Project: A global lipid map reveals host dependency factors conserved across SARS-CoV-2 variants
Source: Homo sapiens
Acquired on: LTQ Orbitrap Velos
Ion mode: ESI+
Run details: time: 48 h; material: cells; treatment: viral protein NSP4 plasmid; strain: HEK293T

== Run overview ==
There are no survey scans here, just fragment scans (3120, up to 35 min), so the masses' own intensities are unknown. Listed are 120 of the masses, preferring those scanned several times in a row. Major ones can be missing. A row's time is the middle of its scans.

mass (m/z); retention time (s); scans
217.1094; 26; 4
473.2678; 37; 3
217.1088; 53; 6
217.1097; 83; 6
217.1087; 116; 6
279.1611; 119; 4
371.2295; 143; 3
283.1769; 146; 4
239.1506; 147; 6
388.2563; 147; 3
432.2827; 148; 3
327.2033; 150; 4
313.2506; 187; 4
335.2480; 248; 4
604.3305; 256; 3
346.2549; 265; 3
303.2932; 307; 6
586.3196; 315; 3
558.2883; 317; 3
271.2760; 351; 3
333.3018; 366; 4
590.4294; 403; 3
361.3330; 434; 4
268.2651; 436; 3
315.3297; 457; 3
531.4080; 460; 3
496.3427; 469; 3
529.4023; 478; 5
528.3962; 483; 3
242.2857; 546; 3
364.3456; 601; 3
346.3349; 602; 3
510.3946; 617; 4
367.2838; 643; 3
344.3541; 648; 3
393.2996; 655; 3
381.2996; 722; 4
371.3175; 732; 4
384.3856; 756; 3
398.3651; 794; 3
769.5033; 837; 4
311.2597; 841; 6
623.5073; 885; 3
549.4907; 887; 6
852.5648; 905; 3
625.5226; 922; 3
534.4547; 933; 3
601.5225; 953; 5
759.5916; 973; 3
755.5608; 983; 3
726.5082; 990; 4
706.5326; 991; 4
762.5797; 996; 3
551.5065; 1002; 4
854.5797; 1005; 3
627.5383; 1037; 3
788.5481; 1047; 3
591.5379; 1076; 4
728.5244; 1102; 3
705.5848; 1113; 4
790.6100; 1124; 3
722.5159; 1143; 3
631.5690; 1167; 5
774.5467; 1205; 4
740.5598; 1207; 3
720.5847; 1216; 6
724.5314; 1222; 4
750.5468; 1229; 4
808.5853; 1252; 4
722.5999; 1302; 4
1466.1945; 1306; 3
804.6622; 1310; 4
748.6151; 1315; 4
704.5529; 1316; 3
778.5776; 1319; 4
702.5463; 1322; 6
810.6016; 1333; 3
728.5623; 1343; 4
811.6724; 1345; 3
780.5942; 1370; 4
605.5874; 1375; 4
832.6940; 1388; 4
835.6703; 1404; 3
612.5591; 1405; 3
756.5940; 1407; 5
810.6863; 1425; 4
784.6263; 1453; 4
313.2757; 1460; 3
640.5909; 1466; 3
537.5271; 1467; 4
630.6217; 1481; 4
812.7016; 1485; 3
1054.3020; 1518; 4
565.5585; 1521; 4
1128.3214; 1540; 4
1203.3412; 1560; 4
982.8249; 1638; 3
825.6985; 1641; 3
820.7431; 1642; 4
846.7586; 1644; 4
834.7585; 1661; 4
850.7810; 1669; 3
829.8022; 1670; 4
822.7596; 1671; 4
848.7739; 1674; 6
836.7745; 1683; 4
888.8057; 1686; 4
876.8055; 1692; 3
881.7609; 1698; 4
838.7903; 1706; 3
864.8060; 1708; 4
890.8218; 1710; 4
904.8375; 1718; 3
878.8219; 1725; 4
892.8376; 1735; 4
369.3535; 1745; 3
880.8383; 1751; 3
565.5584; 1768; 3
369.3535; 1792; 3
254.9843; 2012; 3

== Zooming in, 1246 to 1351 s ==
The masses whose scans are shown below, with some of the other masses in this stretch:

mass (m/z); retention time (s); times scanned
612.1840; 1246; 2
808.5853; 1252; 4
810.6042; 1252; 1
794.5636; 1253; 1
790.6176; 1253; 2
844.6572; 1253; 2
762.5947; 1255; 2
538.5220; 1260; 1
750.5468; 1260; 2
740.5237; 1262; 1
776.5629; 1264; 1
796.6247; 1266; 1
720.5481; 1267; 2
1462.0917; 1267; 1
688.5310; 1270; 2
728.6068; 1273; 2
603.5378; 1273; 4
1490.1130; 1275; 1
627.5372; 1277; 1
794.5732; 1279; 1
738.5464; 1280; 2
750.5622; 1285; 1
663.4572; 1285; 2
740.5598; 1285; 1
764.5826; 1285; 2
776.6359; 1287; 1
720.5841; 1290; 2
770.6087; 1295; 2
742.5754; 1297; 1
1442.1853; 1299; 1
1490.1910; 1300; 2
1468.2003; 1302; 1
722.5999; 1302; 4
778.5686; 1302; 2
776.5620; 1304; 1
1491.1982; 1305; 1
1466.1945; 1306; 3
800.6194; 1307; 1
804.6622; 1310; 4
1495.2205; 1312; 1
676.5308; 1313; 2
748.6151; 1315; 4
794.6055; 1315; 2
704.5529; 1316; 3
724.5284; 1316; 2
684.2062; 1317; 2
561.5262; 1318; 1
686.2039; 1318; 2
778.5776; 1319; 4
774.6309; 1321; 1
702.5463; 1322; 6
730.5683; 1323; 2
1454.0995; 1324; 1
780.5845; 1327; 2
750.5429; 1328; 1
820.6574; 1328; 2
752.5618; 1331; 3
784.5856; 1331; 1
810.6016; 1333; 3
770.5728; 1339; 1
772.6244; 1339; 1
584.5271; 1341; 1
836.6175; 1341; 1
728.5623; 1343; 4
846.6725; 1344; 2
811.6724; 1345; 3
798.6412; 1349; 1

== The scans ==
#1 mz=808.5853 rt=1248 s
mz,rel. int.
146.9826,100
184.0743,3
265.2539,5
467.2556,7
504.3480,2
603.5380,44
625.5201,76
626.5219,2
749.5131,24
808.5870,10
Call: The ion is C44H84NNaO8P+. (p = 0.95). Likely class: Glycerophospholipids.
Assigned peaks:
- m/z 146.9826 C2H5NaO4P+
- m/z 265.2539 C18H33O+
- m/z 467.2556 C23H41NaO6P+
- m/z 603.5380 C39H71O4+
- m/z 749.5131 C41H75NaO8P+ (C3H9N lost)
- m/z 808.5870 C44H84NNaO8P+ precursor

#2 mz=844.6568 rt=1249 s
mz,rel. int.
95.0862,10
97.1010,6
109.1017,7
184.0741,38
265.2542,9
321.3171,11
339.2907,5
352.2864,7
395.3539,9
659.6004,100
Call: Small ions: 109.1017 C8H13+, 95.0862 C7H11+. Formula: undetermined. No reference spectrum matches.

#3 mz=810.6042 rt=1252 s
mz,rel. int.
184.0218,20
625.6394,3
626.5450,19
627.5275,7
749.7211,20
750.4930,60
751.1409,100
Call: Tentative composition C46H85NO8P+. Some main peaks are unassigned, so the spectrum may be mixed.

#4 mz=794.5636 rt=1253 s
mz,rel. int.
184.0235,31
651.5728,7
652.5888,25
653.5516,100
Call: Tentative composition C45H79NO8P+. What was isolated is the M+2 isotope of that ion.

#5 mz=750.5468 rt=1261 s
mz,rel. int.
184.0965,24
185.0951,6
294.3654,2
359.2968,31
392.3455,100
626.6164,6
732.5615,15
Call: A weak lead: PE 38:4, C43H78NO8P, [M+H-H2O]+. A better scan would help confirm this. (p = 0.69).
Assigned peaks:
- m/z 185.0951 C6H18O4P+
- m/z 359.2968 C24H39O2+

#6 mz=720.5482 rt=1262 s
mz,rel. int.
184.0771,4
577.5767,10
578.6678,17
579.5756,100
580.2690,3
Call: Tentative composition C39H77NO8P+. What was isolated is the M+2 isotope of that ion. (p = 0.63)

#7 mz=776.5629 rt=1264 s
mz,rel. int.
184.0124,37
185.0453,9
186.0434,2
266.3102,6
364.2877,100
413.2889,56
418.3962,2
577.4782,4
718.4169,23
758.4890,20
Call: Probably PE 40:5, C45H80NO8P, as [M+H-H2O]+.

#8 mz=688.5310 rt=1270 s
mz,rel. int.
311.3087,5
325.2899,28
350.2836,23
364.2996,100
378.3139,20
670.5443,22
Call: Tentative composition C38H75NO7P+. A better scan would help confirm this. (p = 0.72).
Assigned peaks:
- m/z 350.2836 C18H41NO3P+
- m/z 364.2996 C19H43NO3P+

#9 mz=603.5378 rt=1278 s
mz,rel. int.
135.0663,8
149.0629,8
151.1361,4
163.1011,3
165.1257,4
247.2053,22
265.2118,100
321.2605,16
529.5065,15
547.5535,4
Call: Tentative composition C39H71O4+. A better scan would help confirm this. Some main peaks are unassigned, so the spectrum may be mixed.

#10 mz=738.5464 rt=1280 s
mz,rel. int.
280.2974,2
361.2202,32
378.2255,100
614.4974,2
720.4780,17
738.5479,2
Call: Tentative composition C42H77NO7P+.

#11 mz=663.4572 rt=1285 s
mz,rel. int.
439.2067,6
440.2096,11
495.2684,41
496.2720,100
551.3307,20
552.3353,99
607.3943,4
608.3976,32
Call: [M+H]+ of C42H63O4P, probably Tris(2,4-di-tert-butylphenyl)phosphate, CC(C)(C)c1ccc(OP(=O)(Oc2ccc(C(C)(C)C)cc2C(C)(C)C)Oc2ccc(C(C)(C)C)cc2C(C)(C)C)c(C(C)(C)C)c1.

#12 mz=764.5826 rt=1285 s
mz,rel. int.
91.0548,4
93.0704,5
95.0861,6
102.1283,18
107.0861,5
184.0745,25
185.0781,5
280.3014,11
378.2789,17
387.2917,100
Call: Small ions: 102.1283 C6H16N+, 95.0861 C7H11+, 93.0704 C7H9+. Formula: undetermined. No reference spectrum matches.

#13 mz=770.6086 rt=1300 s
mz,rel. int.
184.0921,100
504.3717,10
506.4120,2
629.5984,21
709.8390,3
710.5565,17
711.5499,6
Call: Tentative composition C44H85NO7P+. Some main peaks are unassigned, so the spectrum may be mixed.

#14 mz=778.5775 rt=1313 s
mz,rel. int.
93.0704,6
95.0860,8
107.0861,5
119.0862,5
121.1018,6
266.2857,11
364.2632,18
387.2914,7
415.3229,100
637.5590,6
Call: A weak lead: PE O-40:6, C45H80NO7P, [M+H]+. (p = 0.54).
Assigned peaks:
- m/z 93.0704 C7H9+
- m/z 95.0860 C7H11+
- m/z 107.0861 C8H11+
- m/z 119.0862 C9H11+
- m/z 121.1018 C9H13+
- m/z 266.2857 C18H36N+
- m/z 364.2632 C18H39NO4P+
- m/z 387.2914 C25H39O3+
- m/z 415.3229 C27H43O3+
- m/z 637.5590 C43H73O3+ (C2H8NO4P lost)

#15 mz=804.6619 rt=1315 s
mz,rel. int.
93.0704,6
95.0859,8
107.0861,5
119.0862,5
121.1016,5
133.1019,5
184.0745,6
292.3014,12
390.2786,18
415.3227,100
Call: Small ions: 133.1019 C10H13+, 121.1016 C9H13+, 119.0862 C9H11+, 95.0859 C7H11+, 93.0704 C7H9+. Formula: undetermined. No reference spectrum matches.

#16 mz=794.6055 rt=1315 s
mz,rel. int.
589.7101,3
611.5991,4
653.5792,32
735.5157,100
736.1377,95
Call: The ion is C44H86NNaO7P+. A better scan would help confirm this.

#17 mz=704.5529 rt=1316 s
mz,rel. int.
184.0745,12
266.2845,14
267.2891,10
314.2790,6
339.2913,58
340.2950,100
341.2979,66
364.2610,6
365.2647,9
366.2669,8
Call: Tentative composition C39H77NO7P+. What was isolated is the M+2 isotope of that ion. (p = 0.53)

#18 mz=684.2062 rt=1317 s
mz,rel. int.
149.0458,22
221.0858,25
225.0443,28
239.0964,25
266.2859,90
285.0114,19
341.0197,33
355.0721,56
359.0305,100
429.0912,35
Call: Likely siloxane background ion. (p = 0.95)

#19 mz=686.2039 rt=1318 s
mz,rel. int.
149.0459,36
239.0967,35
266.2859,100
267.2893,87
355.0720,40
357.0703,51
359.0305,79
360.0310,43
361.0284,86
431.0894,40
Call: Likely siloxane background ion. (p = 0.95)

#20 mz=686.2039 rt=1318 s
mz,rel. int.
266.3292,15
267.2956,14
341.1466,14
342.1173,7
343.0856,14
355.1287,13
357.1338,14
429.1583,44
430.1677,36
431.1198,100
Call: Likely siloxane background ion. A better scan would help confirm this. (p = 0.93)

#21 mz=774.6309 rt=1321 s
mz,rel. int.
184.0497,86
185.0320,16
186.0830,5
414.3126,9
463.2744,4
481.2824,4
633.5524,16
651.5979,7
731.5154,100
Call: Tentative composition C44H87NO7P+. What was isolated is the M+2 isotope of that ion.

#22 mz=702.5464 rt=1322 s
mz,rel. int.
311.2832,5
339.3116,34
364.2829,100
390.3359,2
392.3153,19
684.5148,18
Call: Tentative composition C39H77NO7P+.

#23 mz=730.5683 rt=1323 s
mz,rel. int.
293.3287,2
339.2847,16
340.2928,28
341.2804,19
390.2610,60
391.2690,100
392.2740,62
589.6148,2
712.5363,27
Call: Tentative composition C41H79NO7P+. What was isolated is the M+2 isotope of that ion.

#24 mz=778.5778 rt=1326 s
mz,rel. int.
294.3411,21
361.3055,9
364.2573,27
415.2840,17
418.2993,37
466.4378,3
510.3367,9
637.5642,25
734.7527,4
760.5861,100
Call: Tentative composition C45H81NO7P+. Some main peaks are unassigned, so the spectrum may be mixed.

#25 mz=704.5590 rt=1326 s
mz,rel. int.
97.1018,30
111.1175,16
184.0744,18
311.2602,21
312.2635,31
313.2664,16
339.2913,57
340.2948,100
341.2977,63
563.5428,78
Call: The ion is C39H79NO7P+. (p = 1.00). Likely class: Glycerophospholipids.
Assigned peaks:
- m/z 97.1018 C7H13+
- m/z 111.1175 C8H15+
- m/z 184.0744 C5H15NO4P+
- m/z 311.2602 C19H35O3+
- m/z 339.2913 C21H39O3+
- m/z 563.5428 C37H71O3+ (C2H8NO4P lost)

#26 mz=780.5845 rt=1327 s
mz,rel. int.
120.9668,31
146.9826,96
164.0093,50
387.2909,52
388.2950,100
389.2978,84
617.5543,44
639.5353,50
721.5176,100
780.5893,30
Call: Formula: undetermined. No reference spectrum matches.

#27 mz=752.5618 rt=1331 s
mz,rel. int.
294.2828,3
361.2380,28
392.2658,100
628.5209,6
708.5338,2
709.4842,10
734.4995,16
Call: Tentative composition C43H79NO7P+.

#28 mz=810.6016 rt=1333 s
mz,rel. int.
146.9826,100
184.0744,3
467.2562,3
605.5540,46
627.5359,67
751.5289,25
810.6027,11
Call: The ion is C44H86NNaO8P+. A better scan would help confirm this. (p = 0.92).
Assigned peaks:
- m/z 146.9826 C2H5NaO4P+
- m/z 605.5540 C39H73O4+
- m/z 627.5359 C39H72NaO4+ (C5H14NO4P lost)
- m/z 751.5289 C41H77NaO8P+ (C3H9N lost)
- m/z 810.6027 C44H86NNaO8P+ precursor

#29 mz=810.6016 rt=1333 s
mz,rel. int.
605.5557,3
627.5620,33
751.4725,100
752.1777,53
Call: Tentative composition C44H86NNaO8P+. A better scan would help confirm this. Some main peaks are unassigned, so the spectrum may be mixed.

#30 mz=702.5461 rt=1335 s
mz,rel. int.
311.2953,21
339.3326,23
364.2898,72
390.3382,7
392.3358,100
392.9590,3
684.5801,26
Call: The ion is C39H77NO7P+. A better scan would help confirm this.

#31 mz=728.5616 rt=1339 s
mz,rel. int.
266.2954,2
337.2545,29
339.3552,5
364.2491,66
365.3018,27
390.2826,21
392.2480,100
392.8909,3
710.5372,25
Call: Tentative composition C41H79NO7P+. A better scan would help confirm this.

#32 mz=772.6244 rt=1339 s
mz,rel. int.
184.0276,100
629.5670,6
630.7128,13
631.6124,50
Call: Tentative composition C44H87NO7P+.

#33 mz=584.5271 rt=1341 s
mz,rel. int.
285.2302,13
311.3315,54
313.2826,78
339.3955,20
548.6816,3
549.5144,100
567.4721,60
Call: Tentative composition C35H70NO5+.

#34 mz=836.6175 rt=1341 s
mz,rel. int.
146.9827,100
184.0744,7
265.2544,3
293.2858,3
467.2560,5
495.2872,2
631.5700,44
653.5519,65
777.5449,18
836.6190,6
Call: C46H88NNaO8P+; most likely C46H88NO8P as [M+Na]+. No structure assigned. (p = 0.82). Likely class: Glycerophospholipids. A better scan would help confirm this.
Assigned peaks:
- m/z 146.9827 C2H5NaO4P+
- m/z 467.2560 C23H41NaO6P+
- m/z 631.5700 C41H75O4+
- m/z 777.5449 C43H79NaO8P+ (C3H9N lost)
- m/z 836.6190 C46H88NNaO8P+ precursor

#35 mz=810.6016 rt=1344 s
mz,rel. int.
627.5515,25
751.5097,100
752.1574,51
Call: Tentative composition C44H86NNaO8P+. A better scan would help confirm this.

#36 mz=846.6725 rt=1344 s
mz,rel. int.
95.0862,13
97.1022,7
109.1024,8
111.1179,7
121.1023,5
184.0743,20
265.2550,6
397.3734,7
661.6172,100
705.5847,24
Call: Small ions: 121.1023 C9H13+, 111.1179 C8H15+, 97.1022 C7H13+, 95.0862 C7H11+. Formula: undetermined. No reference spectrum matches.

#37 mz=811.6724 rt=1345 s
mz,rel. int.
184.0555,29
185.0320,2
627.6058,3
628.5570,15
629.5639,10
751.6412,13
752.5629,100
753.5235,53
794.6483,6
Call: The ion is C47H92N2O6P+. A better scan would help confirm this. Some main peaks are unassigned, so the spectrum may be mixed.

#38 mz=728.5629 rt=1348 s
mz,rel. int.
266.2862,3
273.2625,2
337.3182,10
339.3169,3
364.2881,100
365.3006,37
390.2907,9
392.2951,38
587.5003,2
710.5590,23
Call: Tentative composition C41H79NO7P+.

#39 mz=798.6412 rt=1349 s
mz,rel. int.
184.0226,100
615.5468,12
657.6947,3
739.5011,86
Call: Tentative composition C46H89NO7P+.

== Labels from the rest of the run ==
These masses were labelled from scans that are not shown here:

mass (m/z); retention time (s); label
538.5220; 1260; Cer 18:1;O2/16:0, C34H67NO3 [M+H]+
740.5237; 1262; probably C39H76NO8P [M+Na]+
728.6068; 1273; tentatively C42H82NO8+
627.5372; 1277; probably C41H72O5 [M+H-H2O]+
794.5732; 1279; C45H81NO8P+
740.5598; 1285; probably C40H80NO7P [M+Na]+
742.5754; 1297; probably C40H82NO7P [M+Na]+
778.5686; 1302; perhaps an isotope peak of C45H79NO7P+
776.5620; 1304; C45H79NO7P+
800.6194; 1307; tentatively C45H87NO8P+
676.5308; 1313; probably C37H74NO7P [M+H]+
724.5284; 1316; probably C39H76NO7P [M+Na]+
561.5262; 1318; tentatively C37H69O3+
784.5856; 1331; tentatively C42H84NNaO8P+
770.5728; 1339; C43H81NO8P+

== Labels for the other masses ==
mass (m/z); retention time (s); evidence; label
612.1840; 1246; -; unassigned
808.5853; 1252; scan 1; C44H84NNaO8P+
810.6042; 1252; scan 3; tentatively C46H85NO8P+ (the spectrum may be mixed)
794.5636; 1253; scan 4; perhaps an isotope peak of C45H79NO8P+
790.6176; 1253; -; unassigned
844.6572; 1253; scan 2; unassigned
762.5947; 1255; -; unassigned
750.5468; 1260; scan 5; tentatively PE 38:4, C43H78NO8P [M+H-H2O]+
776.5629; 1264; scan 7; likely PE 40:5, C45H80NO8P [M+H-H2O]+
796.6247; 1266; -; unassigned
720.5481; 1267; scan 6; perhaps an isotope peak of C39H77NO8P+
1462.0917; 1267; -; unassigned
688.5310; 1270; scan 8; tentatively C38H75NO7P+
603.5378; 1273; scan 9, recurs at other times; tentatively C39H71O4+ (the spectrum may be mixed) (perhaps background, or a peak's tail)
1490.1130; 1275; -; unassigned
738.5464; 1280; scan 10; tentatively C42H77NO7P+
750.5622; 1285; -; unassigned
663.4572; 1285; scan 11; likely Tris(2,4-di-tert-butylphenyl)phosphate, C42H63O4P [M+H]+, usually a lab contaminant
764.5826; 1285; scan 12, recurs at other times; unassigned (perhaps background, or a peak's tail)
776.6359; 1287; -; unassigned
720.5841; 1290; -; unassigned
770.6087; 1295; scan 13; tentatively C44H85NO7P+ (the spectrum may be mixed)
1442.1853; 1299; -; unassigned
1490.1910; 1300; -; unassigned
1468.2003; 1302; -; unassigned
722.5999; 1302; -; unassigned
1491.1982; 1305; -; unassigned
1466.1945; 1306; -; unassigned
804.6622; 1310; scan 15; unassigned
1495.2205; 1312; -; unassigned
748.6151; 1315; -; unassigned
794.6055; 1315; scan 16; probably C44H86NNaO7P+
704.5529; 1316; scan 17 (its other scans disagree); perhaps an isotope peak of C39H77NO7P+
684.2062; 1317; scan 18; probably a siloxane background ion
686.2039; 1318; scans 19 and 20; probably a siloxane background ion
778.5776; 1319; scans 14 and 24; tentatively PE O-40:6, C45H80NO7P [M+H]+
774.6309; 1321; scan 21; perhaps an isotope peak of C44H87NO7P+
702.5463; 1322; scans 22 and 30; tentatively C39H77NO7P+
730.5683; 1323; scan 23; perhaps an isotope peak of C41H79NO7P+
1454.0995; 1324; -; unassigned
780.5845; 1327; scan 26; unassigned
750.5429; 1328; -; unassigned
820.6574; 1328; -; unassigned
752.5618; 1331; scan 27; tentatively C43H79NO7P+
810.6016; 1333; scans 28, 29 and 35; probably C44H86NNaO8P+
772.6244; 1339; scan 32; tentatively C44H87NO7P+
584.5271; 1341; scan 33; tentatively C35H70NO5+
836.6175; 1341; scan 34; probably C46H88NO8P [M+Na]+
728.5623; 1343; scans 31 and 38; tentatively C41H79NO7P+
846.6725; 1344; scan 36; unassigned
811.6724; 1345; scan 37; probably C47H92N2O6P+ (the spectrum may be mixed)
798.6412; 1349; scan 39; tentatively C46H89NO7P+